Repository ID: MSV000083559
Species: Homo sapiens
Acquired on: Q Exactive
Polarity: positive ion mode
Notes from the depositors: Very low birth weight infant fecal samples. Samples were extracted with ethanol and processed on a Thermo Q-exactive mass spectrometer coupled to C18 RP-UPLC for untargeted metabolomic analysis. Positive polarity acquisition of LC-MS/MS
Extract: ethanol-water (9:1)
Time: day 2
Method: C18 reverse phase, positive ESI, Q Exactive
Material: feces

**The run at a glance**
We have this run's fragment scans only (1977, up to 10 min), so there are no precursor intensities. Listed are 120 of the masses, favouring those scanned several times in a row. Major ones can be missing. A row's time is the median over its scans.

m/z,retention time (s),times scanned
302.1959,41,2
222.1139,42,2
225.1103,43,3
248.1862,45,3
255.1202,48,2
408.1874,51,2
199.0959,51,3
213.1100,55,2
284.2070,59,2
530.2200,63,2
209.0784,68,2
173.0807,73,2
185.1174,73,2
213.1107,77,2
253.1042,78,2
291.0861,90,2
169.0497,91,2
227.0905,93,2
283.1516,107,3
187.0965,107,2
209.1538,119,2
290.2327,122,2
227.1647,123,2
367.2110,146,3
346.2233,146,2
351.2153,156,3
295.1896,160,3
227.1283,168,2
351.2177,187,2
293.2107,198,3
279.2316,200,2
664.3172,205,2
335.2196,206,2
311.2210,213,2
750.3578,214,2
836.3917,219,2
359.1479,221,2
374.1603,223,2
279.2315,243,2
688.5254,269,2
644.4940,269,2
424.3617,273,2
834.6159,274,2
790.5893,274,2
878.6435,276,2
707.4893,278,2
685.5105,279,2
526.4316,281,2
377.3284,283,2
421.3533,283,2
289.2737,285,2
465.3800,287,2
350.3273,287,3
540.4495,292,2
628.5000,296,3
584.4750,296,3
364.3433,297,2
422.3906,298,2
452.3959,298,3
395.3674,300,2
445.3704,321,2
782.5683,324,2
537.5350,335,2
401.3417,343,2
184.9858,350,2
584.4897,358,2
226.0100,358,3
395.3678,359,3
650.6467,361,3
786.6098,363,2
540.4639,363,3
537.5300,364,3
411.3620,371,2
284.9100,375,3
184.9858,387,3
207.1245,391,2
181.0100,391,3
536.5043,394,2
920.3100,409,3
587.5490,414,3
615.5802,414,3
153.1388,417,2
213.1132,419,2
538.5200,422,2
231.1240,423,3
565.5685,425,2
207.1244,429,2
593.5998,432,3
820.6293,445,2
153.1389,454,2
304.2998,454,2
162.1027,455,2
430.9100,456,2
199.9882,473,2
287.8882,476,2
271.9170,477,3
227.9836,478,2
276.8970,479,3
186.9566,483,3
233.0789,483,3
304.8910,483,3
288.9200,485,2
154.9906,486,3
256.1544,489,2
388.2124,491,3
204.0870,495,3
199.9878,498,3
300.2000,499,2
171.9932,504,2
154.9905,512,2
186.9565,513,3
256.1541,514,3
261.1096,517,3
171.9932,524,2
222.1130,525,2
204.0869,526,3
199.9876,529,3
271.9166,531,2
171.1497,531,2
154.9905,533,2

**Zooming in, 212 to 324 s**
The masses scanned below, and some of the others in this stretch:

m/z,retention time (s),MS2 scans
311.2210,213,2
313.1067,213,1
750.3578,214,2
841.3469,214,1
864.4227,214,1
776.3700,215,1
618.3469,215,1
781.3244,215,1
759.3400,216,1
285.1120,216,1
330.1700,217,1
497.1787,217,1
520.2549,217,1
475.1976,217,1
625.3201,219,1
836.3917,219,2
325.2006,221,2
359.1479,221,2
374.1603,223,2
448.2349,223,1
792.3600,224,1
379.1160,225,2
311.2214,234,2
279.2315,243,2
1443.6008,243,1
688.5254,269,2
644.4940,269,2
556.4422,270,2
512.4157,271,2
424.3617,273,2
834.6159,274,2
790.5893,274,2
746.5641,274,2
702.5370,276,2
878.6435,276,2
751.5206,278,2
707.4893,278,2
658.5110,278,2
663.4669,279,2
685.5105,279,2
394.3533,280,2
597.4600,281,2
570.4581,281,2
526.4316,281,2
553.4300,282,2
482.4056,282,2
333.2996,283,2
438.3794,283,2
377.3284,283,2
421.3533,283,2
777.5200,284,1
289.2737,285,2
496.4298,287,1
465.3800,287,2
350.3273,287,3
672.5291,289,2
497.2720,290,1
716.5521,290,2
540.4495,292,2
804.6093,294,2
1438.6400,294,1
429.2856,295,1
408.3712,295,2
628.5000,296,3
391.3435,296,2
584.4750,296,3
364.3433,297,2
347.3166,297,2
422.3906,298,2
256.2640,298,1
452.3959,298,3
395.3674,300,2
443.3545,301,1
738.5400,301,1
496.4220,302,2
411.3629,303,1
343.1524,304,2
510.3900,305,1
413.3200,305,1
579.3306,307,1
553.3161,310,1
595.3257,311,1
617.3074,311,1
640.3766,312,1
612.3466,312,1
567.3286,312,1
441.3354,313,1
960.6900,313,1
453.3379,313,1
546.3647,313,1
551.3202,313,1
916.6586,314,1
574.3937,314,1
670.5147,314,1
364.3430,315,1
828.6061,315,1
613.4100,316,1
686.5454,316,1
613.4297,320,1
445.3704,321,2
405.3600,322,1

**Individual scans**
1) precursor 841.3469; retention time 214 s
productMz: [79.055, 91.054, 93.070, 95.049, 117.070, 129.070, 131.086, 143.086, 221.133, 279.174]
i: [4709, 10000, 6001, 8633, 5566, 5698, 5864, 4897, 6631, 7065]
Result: Fragments with one fitting formula: 131.086 C10H11+, 129.070 C10H9+, 117.070 C9H9+, 93.070 C7H9+, 91.054 C7H7+. Often a marker: 91.054 (benzyl or tropylium); isomers are possible. Formula: undetermined. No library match.

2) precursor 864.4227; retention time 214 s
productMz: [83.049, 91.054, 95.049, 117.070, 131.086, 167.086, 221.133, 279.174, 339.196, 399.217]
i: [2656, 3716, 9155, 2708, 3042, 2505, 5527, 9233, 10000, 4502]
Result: Fragments with one fitting formula: 131.086 C10H11+, 117.070 C9H9+, 91.054 C7H7+. Often a marker: 91.054 (benzyl or tropylium); isomers are possible. Formula: undetermined. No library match.

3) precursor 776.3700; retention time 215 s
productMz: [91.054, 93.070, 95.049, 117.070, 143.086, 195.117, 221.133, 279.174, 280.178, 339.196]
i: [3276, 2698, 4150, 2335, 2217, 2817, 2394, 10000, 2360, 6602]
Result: Likely formula C36H54O17 ([M+NH4]+, ion C36H58NO17+). Estimated probability 0.85.

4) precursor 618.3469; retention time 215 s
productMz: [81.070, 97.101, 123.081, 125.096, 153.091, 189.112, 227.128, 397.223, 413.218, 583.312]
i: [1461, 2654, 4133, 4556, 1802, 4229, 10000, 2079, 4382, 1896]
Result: Neutral losses: H2O + NH3 to 583.312. Fragments with one fitting formula: 97.101 C7H13+, 81.070 C6H9+. Formula: undetermined. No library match.

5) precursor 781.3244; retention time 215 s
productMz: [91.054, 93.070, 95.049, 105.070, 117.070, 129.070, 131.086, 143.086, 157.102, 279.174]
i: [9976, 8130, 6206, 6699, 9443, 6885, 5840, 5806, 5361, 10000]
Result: Comes out with scan 3, and together they fit one molecule, C36H54O17, as [M+NH4]+ there and [M+Na]+ here. So this ion is probably C36H54NaO17+.

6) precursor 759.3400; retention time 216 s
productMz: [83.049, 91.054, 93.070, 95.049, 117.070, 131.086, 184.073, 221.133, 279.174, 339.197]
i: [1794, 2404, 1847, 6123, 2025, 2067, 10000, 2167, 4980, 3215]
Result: Appears at about the same time as scan 3, and together they fit one molecule, C36H54O17, as [M+NH4]+ there and [M+H]+ here. Going by this scan only: Fragments with one fitting formula: 131.086 C10H11+, 117.070 C9H9+, 93.070 C7H9+, 91.054 C7H7+. Often a marker: 91.054 (benzyl or tropylium); isomers are possible. Tentative formulas, best first: C43H51O12+, score 0.14. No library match.

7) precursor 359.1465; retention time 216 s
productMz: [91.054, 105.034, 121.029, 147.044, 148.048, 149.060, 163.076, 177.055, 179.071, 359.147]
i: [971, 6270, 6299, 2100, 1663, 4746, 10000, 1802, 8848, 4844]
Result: Likely formula C18H24O6 ([M+Na]+, ion C18H24NaO6+). A better scan would help confirm this. Estimated probability 0.71.

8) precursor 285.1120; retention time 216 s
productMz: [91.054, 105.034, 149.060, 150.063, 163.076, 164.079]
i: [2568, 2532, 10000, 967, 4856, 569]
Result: Tentatively 2-(2-phenylacetyl)oxyethyl benzoate, O=C(Cc1ccccc1)OCCOC(=O)c1ccccc1 (C17H16O4, [M+H]+). Estimated probability 0.51. Likely class: Benzene and substituted derivatives.
Chance of each structure for C17H16O4 [M+H]+:
  2-(2-phenylacetyl)oxyethyl benzoate, O=C(Cc1ccccc1)OCCOC(=O)c1ccccc1: 0.51
  something else: 0.49

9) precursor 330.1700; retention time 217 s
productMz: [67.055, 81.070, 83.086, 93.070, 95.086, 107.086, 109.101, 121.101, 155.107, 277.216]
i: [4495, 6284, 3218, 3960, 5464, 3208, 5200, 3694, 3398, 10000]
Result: Fragments with one fitting formula: 109.101 C8H13+, 95.086 C7H11+, 93.070 C7H9+, 81.070 C6H9+, 67.055 C5H7+. Formula: undetermined. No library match.

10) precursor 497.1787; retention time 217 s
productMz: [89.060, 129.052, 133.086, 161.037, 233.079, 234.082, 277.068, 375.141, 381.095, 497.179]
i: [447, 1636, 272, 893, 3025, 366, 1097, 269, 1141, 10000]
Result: Likely formula C25H30O9 ([M+Na]+, ion C25H30NaO9+). A better scan would help confirm this. Estimated probability 0.82.

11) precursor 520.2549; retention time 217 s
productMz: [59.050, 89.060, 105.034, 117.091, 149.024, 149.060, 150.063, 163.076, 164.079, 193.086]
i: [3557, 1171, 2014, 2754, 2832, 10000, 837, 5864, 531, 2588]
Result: Peaks explained: 163.076 C10H11O2+, 149.060 C9H9O2+. Best ion formula, uncertain: C27H38NO9+. Estimated probability 0.56.

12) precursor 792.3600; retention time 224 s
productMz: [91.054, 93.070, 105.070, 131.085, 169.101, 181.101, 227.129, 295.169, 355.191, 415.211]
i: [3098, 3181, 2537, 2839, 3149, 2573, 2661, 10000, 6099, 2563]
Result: Fragments with one fitting formula: 169.101 C13H13+, 131.085 C10H11+, 105.070 C8H9+, 93.070 C7H9+, 91.054 C7H7+. Often a marker: 91.054 (benzyl or tropylium); isomers are possible. Formula: undetermined. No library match.

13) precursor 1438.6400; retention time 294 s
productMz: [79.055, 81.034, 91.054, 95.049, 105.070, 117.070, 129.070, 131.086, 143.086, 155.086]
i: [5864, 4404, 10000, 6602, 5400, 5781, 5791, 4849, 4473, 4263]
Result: Fragments with one fitting formula: 129.070 C10H9+, 117.070 C9H9+, 105.070 C8H9+, 91.054 C7H7+, 79.055 C6H7+. Often a marker: 91.054 (benzyl or tropylium); isomers are possible. Formula: undetermined. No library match.

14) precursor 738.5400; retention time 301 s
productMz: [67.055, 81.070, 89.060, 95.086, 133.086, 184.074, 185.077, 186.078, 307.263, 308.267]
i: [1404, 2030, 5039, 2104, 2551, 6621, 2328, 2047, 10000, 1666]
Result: Fragments: 307.263 C20H35O2+, 184.074 C5H15NO4P+. Level 3: PC O-34:5 | C42H76NO7P | [M+H]+.

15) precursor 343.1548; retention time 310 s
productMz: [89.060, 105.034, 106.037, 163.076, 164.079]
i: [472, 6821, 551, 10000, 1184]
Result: Tentatively Di(propylene glycol) dibenzoate, CC(COCC(C)OC(=O)c1ccccc1)OC(=O)c1ccccc1 (C20H22O5, [M+H]+). Estimated probability 0.61. Likely class: Benzene and substituted derivatives.
Chance of each structure for C20H22O5 [M+H]+:
  Di(propylene glycol) dibenzoate, CC(COCC(C)OC(=O)c1ccccc1)OC(=O)c1ccccc1: 0.61
  2-(2-benzoyloxypropoxy)propyl benzoate, CC(COC(=O)c1ccccc1)OCC(C)OC(=O)c1ccccc1: 0.11
  3-(3-benzoyloxypropoxy)propyl benzoate, O=C(OCCCOCCCOC(=O)c1ccccc1)c1ccccc1: 0.10
  2-(1-benzoyloxypropan-2-yloxy)propyl benzoate, CC(COC(=O)c1ccccc1)OC(C)COC(=O)c1ccccc1: 0.09
  something else: 0.09

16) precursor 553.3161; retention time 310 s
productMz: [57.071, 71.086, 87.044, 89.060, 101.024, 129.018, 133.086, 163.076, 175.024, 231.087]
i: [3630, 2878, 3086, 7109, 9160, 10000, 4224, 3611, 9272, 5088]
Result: Fragments with one fitting formula: 101.024 C4H5O3+, 89.060 C4H9O2+, 87.044 C4H7O2+, 71.086 C5H11+, 57.071 C4H9+. Often a marker: 89.060 (polyethylene glycol unit); isomers are possible. Tentative formulas, best first: C33H45O7+, score 0.34. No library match.

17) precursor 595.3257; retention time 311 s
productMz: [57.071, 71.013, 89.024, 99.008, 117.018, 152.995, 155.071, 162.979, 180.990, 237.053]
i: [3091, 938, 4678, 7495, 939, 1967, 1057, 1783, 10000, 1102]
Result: Best ion formula, uncertain: C28H52O11P+. Estimated probability 0.65.

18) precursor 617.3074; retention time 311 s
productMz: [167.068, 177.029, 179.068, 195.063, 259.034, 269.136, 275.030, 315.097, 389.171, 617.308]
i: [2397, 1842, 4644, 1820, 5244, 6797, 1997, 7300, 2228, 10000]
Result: Formula: undetermined. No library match.

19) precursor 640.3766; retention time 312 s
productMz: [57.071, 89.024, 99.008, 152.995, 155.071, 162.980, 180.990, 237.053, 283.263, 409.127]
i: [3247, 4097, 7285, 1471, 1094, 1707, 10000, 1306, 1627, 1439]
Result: Fragments with one fitting formula: 99.008 C4H3O3+, 89.024 C3H5O3+, 57.071 C4H9+. Formula: undetermined. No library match.

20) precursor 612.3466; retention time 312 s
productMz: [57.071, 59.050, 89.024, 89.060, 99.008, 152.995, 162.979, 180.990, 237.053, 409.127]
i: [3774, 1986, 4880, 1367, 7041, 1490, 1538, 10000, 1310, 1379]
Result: Fragments with one fitting formula: 99.008 C4H3O3+, 89.060 C4H9O2+, 89.024 C3H5O3+, 59.050 C3H7O+, 57.071 C4H9+. Formula: undetermined. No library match.

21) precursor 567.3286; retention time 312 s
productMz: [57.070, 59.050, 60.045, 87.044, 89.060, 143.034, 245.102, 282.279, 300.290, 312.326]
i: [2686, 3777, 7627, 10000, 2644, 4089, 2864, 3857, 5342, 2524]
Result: Fragments with one fitting formula: 89.060 C4H9O2+, 87.044 C4H7O2+, 60.045 C2H6NO+, 59.050 C3H7O+, 57.070 C4H9+. Often a marker: 89.060 (polyethylene glycol unit); isomers are possible. Tentative formulas, best first: C29H47N2O9+, score 0.14. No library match.

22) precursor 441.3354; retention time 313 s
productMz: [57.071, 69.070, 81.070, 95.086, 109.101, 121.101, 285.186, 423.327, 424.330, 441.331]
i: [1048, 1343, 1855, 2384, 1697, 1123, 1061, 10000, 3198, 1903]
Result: Neutral losses: H2O to 423.327. Peaks explained: 423.327 C29H43O2+, 121.101 C9H13+, 109.101 C8H13+, 95.086 C7H11+, 81.070 C6H9+, 69.070 C5H9+. Likely formula C29H44O3 ([M+H]+, ion C29H45O3+). Estimated probability 0.85.

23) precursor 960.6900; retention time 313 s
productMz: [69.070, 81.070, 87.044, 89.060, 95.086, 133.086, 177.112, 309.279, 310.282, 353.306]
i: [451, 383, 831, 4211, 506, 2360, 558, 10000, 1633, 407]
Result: Fragments with one fitting formula: 95.086 C7H11+, 89.060 C4H9O2+, 87.044 C4H7O2+. Often a marker: 89.060 (polyethylene glycol unit); isomers are possible. Formula: undetermined. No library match.

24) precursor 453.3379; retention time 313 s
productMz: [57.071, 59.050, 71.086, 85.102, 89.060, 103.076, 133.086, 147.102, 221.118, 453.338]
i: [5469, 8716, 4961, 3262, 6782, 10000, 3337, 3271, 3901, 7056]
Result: The ion is C30H45O3+. A better scan would help confirm this. Estimated probability 0.94.

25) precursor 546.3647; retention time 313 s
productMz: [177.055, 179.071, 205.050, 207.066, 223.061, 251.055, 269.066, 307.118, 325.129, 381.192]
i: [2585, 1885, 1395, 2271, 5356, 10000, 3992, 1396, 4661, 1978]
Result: Likely formula C28H48O9 ([M+NH4]+, ion C28H52NO9+). Estimated probability 0.88.

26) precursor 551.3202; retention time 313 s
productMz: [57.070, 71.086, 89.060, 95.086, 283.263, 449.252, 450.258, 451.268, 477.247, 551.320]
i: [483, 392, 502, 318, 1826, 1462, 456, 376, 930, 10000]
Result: Appears at about the same time as scan 25, and the two masses fit one molecule, C28H48O9, as [M+NH4]+ there and [M+Na]+ here. The ion is then C28H48NaO9+.

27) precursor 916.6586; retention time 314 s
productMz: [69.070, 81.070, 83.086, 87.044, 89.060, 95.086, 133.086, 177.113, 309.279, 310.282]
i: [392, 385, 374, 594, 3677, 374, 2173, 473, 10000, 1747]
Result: Likely CCCCCCCCC=CCCCCCCCC(=O)OCCOCCOCCOCCOCCOCCOCCOCCOCCOCCOCCOCCOCCOCCO or a close isomer (C46H90O16, [M+NH4]+). Estimated probability 0.74.

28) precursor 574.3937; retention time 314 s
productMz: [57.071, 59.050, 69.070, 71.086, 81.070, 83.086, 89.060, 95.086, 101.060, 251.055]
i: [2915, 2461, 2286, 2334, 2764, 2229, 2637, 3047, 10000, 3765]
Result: Fragments with one fitting formula: 95.086 C7H11+, 89.060 C4H9O2+, 81.070 C6H9+, 59.050 C3H7O+, 57.071 C4H9+. Often a marker: 89.060 (polyethylene glycol unit); isomers are possible. Formula: undetermined. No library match.

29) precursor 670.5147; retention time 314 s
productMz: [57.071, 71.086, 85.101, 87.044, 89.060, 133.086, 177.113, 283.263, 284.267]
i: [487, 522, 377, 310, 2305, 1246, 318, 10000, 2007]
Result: Tentatively CCCCCCCCCCCCCCCC(=O)OCCOCCOCCOCCOCCOCCOCCOCCOCCO or a related isomer (C34H68O11, [M+NH4]+). Estimated probability 0.69. Likely class: Fatty Acyls.

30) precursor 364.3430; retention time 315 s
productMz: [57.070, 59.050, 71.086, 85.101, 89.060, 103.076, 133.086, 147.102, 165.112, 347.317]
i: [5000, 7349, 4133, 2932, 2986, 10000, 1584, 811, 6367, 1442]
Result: Neutral losses: NH3 to 347.317. Tentatively 1-[2-[2-(2-methoxyethoxy)ethoxy]ethoxy]tridecane, CCCCCCCCCCCCCOCCOCCOCCOC or a related isomer (C20H42O4, [M+NH4]+). Estimated probability 0.61.

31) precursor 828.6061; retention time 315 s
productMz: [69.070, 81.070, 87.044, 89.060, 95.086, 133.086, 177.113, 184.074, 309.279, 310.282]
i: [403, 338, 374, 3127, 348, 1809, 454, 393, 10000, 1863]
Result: Tentatively CCCCCCCCC=CCCCCCCCC(=O)OCCOCCOCCOCCOCCOCCOCCOCCOCCOCCOCCOCCO or a related isomer (C42H82O14, [M+NH4]+). Estimated probability 0.69.

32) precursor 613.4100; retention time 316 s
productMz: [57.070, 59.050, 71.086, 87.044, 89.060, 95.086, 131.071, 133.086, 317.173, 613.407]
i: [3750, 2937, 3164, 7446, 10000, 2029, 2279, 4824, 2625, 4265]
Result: Likely formula C35H58O7 ([M+Na]+, ion C35H58NaO7+). This ion alone may not settle the call. Estimated probability 0.75.

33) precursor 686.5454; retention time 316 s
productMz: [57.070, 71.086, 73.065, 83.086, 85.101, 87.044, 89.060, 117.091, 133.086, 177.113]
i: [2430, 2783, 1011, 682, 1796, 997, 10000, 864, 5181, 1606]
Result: Tentatively CCCCCCCCCCCCCCCOCCOCCOCCOCCOCCOCCOCCOCCOCCOCCO or a related isomer (C35H72O11, [M+NH4]+). Estimated probability 0.53.
Chance of each structure for C35H72O11 [M+NH4]+:
  CCCCCCCCCCCCCCCOCCOCCOCCOCCOCCOCCOCCOCCOCCOCCO: 0.40
  something else: 0.60

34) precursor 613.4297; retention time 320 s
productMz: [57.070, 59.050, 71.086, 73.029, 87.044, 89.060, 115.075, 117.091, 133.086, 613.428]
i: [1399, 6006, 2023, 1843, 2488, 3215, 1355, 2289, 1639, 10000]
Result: Likely formula C32H62O9 ([M+Na]+, ion C32H62NaO9+). Estimated probability 0.93. Likely class: Fatty Acyls. This ion alone may not settle the call.

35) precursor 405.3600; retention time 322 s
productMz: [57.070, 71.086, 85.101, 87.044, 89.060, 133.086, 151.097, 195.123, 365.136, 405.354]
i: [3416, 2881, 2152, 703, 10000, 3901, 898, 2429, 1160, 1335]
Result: Likely formula C23H48O5 ([M+H]+, ion C23H49O5+). Estimated probability 0.99. Likely class: Organooxygen compounds.

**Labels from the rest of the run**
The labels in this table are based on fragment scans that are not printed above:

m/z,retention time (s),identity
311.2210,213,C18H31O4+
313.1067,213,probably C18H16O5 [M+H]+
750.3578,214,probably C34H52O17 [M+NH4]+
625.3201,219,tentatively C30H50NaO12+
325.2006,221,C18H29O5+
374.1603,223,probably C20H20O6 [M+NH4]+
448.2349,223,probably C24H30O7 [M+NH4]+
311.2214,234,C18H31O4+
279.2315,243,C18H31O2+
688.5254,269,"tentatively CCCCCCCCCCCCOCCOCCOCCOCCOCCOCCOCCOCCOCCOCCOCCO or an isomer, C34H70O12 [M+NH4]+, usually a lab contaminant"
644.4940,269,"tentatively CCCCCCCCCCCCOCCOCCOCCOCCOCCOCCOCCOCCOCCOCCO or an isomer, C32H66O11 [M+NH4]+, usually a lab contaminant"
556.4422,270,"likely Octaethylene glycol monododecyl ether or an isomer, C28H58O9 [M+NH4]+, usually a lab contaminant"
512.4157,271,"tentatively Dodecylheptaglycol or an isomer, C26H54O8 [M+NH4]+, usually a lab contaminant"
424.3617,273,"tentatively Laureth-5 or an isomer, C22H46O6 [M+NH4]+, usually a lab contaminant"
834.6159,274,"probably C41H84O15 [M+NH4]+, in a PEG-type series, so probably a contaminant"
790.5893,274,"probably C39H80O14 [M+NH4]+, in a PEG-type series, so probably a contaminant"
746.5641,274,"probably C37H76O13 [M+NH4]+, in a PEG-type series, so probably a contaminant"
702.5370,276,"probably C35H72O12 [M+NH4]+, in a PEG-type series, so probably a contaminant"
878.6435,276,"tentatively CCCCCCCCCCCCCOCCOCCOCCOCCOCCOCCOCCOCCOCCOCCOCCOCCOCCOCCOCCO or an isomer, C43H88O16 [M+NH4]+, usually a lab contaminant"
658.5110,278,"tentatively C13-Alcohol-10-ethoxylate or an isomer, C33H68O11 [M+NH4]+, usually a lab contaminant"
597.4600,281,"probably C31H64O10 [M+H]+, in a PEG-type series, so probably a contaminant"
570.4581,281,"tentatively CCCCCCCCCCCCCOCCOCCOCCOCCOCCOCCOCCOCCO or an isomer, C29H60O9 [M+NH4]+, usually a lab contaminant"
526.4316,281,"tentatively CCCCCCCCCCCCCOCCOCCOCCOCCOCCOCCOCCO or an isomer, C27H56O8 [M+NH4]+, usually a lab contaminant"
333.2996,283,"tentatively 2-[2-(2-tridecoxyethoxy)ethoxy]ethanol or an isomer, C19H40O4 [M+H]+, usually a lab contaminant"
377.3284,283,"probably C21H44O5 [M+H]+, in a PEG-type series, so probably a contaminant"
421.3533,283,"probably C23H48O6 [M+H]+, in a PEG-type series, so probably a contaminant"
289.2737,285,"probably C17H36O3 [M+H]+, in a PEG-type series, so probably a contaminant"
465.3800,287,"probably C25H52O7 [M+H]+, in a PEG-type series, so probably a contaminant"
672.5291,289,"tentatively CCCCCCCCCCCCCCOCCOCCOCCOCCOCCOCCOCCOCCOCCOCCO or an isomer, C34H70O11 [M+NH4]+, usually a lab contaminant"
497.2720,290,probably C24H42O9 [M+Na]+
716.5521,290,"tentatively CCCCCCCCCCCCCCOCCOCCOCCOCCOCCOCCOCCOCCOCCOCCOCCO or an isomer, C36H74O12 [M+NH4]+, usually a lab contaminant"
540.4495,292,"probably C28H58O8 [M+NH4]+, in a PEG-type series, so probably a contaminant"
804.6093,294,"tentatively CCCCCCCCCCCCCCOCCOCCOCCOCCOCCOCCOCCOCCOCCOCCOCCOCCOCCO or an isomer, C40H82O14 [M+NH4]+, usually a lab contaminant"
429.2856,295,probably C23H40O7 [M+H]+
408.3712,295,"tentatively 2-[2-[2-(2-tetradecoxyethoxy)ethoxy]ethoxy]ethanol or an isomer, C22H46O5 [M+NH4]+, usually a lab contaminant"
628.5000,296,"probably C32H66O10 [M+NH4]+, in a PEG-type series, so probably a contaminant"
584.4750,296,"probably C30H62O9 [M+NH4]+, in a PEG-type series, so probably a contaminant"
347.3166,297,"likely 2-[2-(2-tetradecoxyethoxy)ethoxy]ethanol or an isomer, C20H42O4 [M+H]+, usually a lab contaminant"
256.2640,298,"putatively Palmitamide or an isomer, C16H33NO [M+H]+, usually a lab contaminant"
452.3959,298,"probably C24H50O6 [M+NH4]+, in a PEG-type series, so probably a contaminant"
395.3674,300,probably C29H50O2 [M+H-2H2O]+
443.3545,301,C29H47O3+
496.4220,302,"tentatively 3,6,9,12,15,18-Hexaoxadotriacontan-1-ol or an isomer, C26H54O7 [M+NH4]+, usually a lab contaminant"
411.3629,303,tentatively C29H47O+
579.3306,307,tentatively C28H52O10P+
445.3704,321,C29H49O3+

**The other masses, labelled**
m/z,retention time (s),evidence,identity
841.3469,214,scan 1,unknown
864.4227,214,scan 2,unknown
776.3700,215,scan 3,probably C36H54O17 [M+NH4]+
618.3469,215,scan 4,unknown
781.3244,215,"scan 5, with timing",probably [M+Na]+ of the molecule that gives 776.3700 (C36H54O17)
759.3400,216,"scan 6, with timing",probably [M+H]+ of the molecule that gives 776.3700 (C36H54O17)
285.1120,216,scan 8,"tentatively 2-(2-phenylacetyl)oxyethyl benzoate, C17H16O4 [M+H]+"
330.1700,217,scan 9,unknown
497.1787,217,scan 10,probably C25H30O9 [M+Na]+
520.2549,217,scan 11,tentatively C27H38NO9+
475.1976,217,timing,probably [M+H]+ of the molecule that gives 497.1787 (C25H30O9)
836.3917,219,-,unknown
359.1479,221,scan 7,probably C18H24O6 [M+Na]+
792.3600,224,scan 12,unknown
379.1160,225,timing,probably [M+Na]+ of the molecule that gives 374.1603 (C20H20O6)
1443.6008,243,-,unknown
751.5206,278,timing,"probably [M+Na]+ of the molecule that gives 746.5641 (C37H76O13), in a PEG-type series, so probably a contaminant"
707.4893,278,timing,"probably [M+Na]+ of the molecule that gives 702.5370 (C35H72O12), in a PEG-type series, so probably a contaminant"
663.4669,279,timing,"probably [M+Na]+ of the molecule that gives 658.5110 (tentatively C13-Alcohol-10-ethoxylate or an isomer), usually a lab contaminant"
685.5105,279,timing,"probably [M+H]+ of the molecule that gives 702.5370 (C35H72O12), in a PEG-type series, so probably a contaminant"
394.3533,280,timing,"probably [M+NH4]+ of the molecule that gives 377.3284 (C21H44O5), in a PEG-type series, so probably a contaminant"
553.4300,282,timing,"probably [M+H]+ of the molecule that gives 570.4581 (tentatively CCCCCCCCCCCCCOCCOCCOCCOCCOCCOCCOCCOCCO or an isomer), usually a lab contaminant"
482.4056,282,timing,"probably [M+NH4]+ of the molecule that gives 465.3800 (C25H52O7), in a PEG-type series, so probably a contaminant"
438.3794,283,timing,"probably [M+NH4]+ of the molecule that gives 421.3533 (C23H48O6), in a PEG-type series, so probably a contaminant"
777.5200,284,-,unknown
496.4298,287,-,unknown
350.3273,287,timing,"probably [M+NH4]+ of the molecule that gives 333.2996 (tentatively 2-[2-(2-tridecoxyethoxy)ethoxy]ethanol or an isomer), usually a lab contaminant"
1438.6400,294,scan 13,unknown
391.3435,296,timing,"probably [M+H]+ of the molecule that gives 408.3712 (C22H46O5), usually a lab contaminant"
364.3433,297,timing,"probably [M+NH4]+ of the molecule that gives 347.3166 (likely 2-[2-(2-tetradecoxyethoxy)ethoxy]ethanol or an isomer), usually a lab contaminant"
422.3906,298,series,"probably an ethoxylated polymer, in a series 44.026 Da apart in neutral mass"
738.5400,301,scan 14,"PC O-34:5, C42H76NO7P [M+H]+"
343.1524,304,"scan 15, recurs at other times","tentatively Di(propylene glycol) dibenzoate, C20H22O5 [M+H]+, usually a lab contaminant (perhaps background, or a peak's tail)"
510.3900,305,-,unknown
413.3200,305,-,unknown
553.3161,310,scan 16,unknown
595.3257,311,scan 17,tentatively C28H52O11P+
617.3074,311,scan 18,unknown
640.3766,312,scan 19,unknown
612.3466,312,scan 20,unknown
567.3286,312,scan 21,unknown
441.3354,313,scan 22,probably C29H44O3 [M+H]+
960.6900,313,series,"probably an ethoxylated polymer, in a series 44.026 Da apart in neutral mass"
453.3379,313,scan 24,probably C30H45O3+
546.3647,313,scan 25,probably C28H48O9 [M+NH4]+
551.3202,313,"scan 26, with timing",probably [M+Na]+ of the molecule that gives 546.3647 (C28H48O9)
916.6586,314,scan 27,"likely CCCCCCCCC=CCCCCCCCC(=O)OCCOCCOCCOCCOCCOCCOCCOCCOCCOCCOCCOCCOCCOCCO or an isomer, C46H90O16 [M+NH4]+, usually a lab contaminant"
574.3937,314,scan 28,unknown
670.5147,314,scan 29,"tentatively CCCCCCCCCCCCCCCC(=O)OCCOCCOCCOCCOCCOCCOCCOCCOCCO or an isomer, C34H68O11 [M+NH4]+, usually a lab contaminant"
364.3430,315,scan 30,"tentatively 1-[2-[2-(2-methoxyethoxy)ethoxy]ethoxy]tridecane or an isomer, C20H42O4 [M+NH4]+, usually a lab contaminant"
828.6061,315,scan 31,"tentatively CCCCCCCCC=CCCCCCCCC(=O)OCCOCCOCCOCCOCCOCCOCCOCCOCCOCCOCCOCCO or an isomer, C42H82O14 [M+NH4]+, usually a lab contaminant"
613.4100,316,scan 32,probably C35H58O7 [M+Na]+
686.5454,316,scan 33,"tentatively CCCCCCCCCCCCCCCOCCOCCOCCOCCOCCOCCOCCOCCOCCOCCO or an isomer, C35H72O11 [M+NH4]+, usually a lab contaminant"
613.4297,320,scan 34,probably C32H62O9 [M+Na]+
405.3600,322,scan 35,probably C23H48O5 [M+H]+

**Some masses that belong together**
- At 215 s, 3 masses probably come from one molecule, C36H54O17: 776.3700 [M+NH4]+, 759.3400 [M+H]+ and 781.3244 [M+Na]+.
- At 217 s, 2 masses probably come from one molecule, C25H30O9: 497.1787 [M+Na]+ and 475.1976 [M+H]+.
- At 223 s, 2 masses probably come from one molecule, C20H20O6: 374.1603 [M+NH4]+ and 379.1160 [M+Na]+.
- At 274 s, 2 masses probably come from one molecule, C37H76O13, in a PEG-type series, so probably a contaminant: 746.5641 [M+NH4]+ and 751.5206 [M+Na]+.
- At 276 s, 3 masses probably come from one molecule, C35H72O12, in a PEG-type series, so probably a contaminant: 702.5370 [M+NH4]+, 685.5105 [M+H]+ and 707.4893 [M+Na]+.
- At 278 s, 2 masses probably come from one molecule, tentatively C13-Alcohol-10-ethoxylate or an isomer (C33H68O11), usually a lab contaminant: 658.5110 [M+NH4]+ and 663.4669 [M+Na]+.
- At 281 s, 2 masses probably come from one molecule, tentatively CCCCCCCCCCCCCOCCOCCOCCOCCOCCOCCOCCOCCO or an isomer (C29H60O9), usually a lab contaminant: 570.4581 [M+NH4]+ and 553.4300 [M+H]+.
- At 283 s, 2 masses probably come from one molecule, tentatively 2-[2-(2-tridecoxyethoxy)ethoxy]ethanol or an isomer (C19H40O4), usually a lab contaminant: 333.2996 [M+H]+ and 350.3273 [M+NH4]+.
- At 283 s, 2 masses probably come from one molecule, C21H44O5, in a PEG-type series, so probably a contaminant: 377.3284 [M+H]+ and 394.3533 [M+NH4]+.
- At 283 s, 2 masses probably come from one molecule, C23H48O6, in a PEG-type series, so probably a contaminant: 421.3533 [M+H]+ and 438.3794 [M+NH4]+.
- At 287 s, 2 masses probably come from one molecule, C25H52O7, in a PEG-type series, so probably a contaminant: 465.3800 [M+H]+ and 482.4056 [M+NH4]+.
- At 295 s, 2 masses probably come from one molecule, tentatively 2-[2-[2-(2-tetradecoxyethoxy)ethoxy]ethoxy]ethanol or an isomer (C22H46O5), usually a lab contaminant: 408.3712 [M+NH4]+ and 391.3435 [M+H]+.
- At 297 s, 2 masses probably come from one molecule, likely 2-[2-(2-tetradecoxyethoxy)ethoxy]ethanol or an isomer (C20H42O4), usually a lab contaminant: 347.3166 [M+H]+ and 364.3433 [M+NH4]+.
- At 313 s, 2 masses probably come from one molecule, C28H48O9: 546.3647 [M+NH4]+ and 551.3202 [M+Na]+.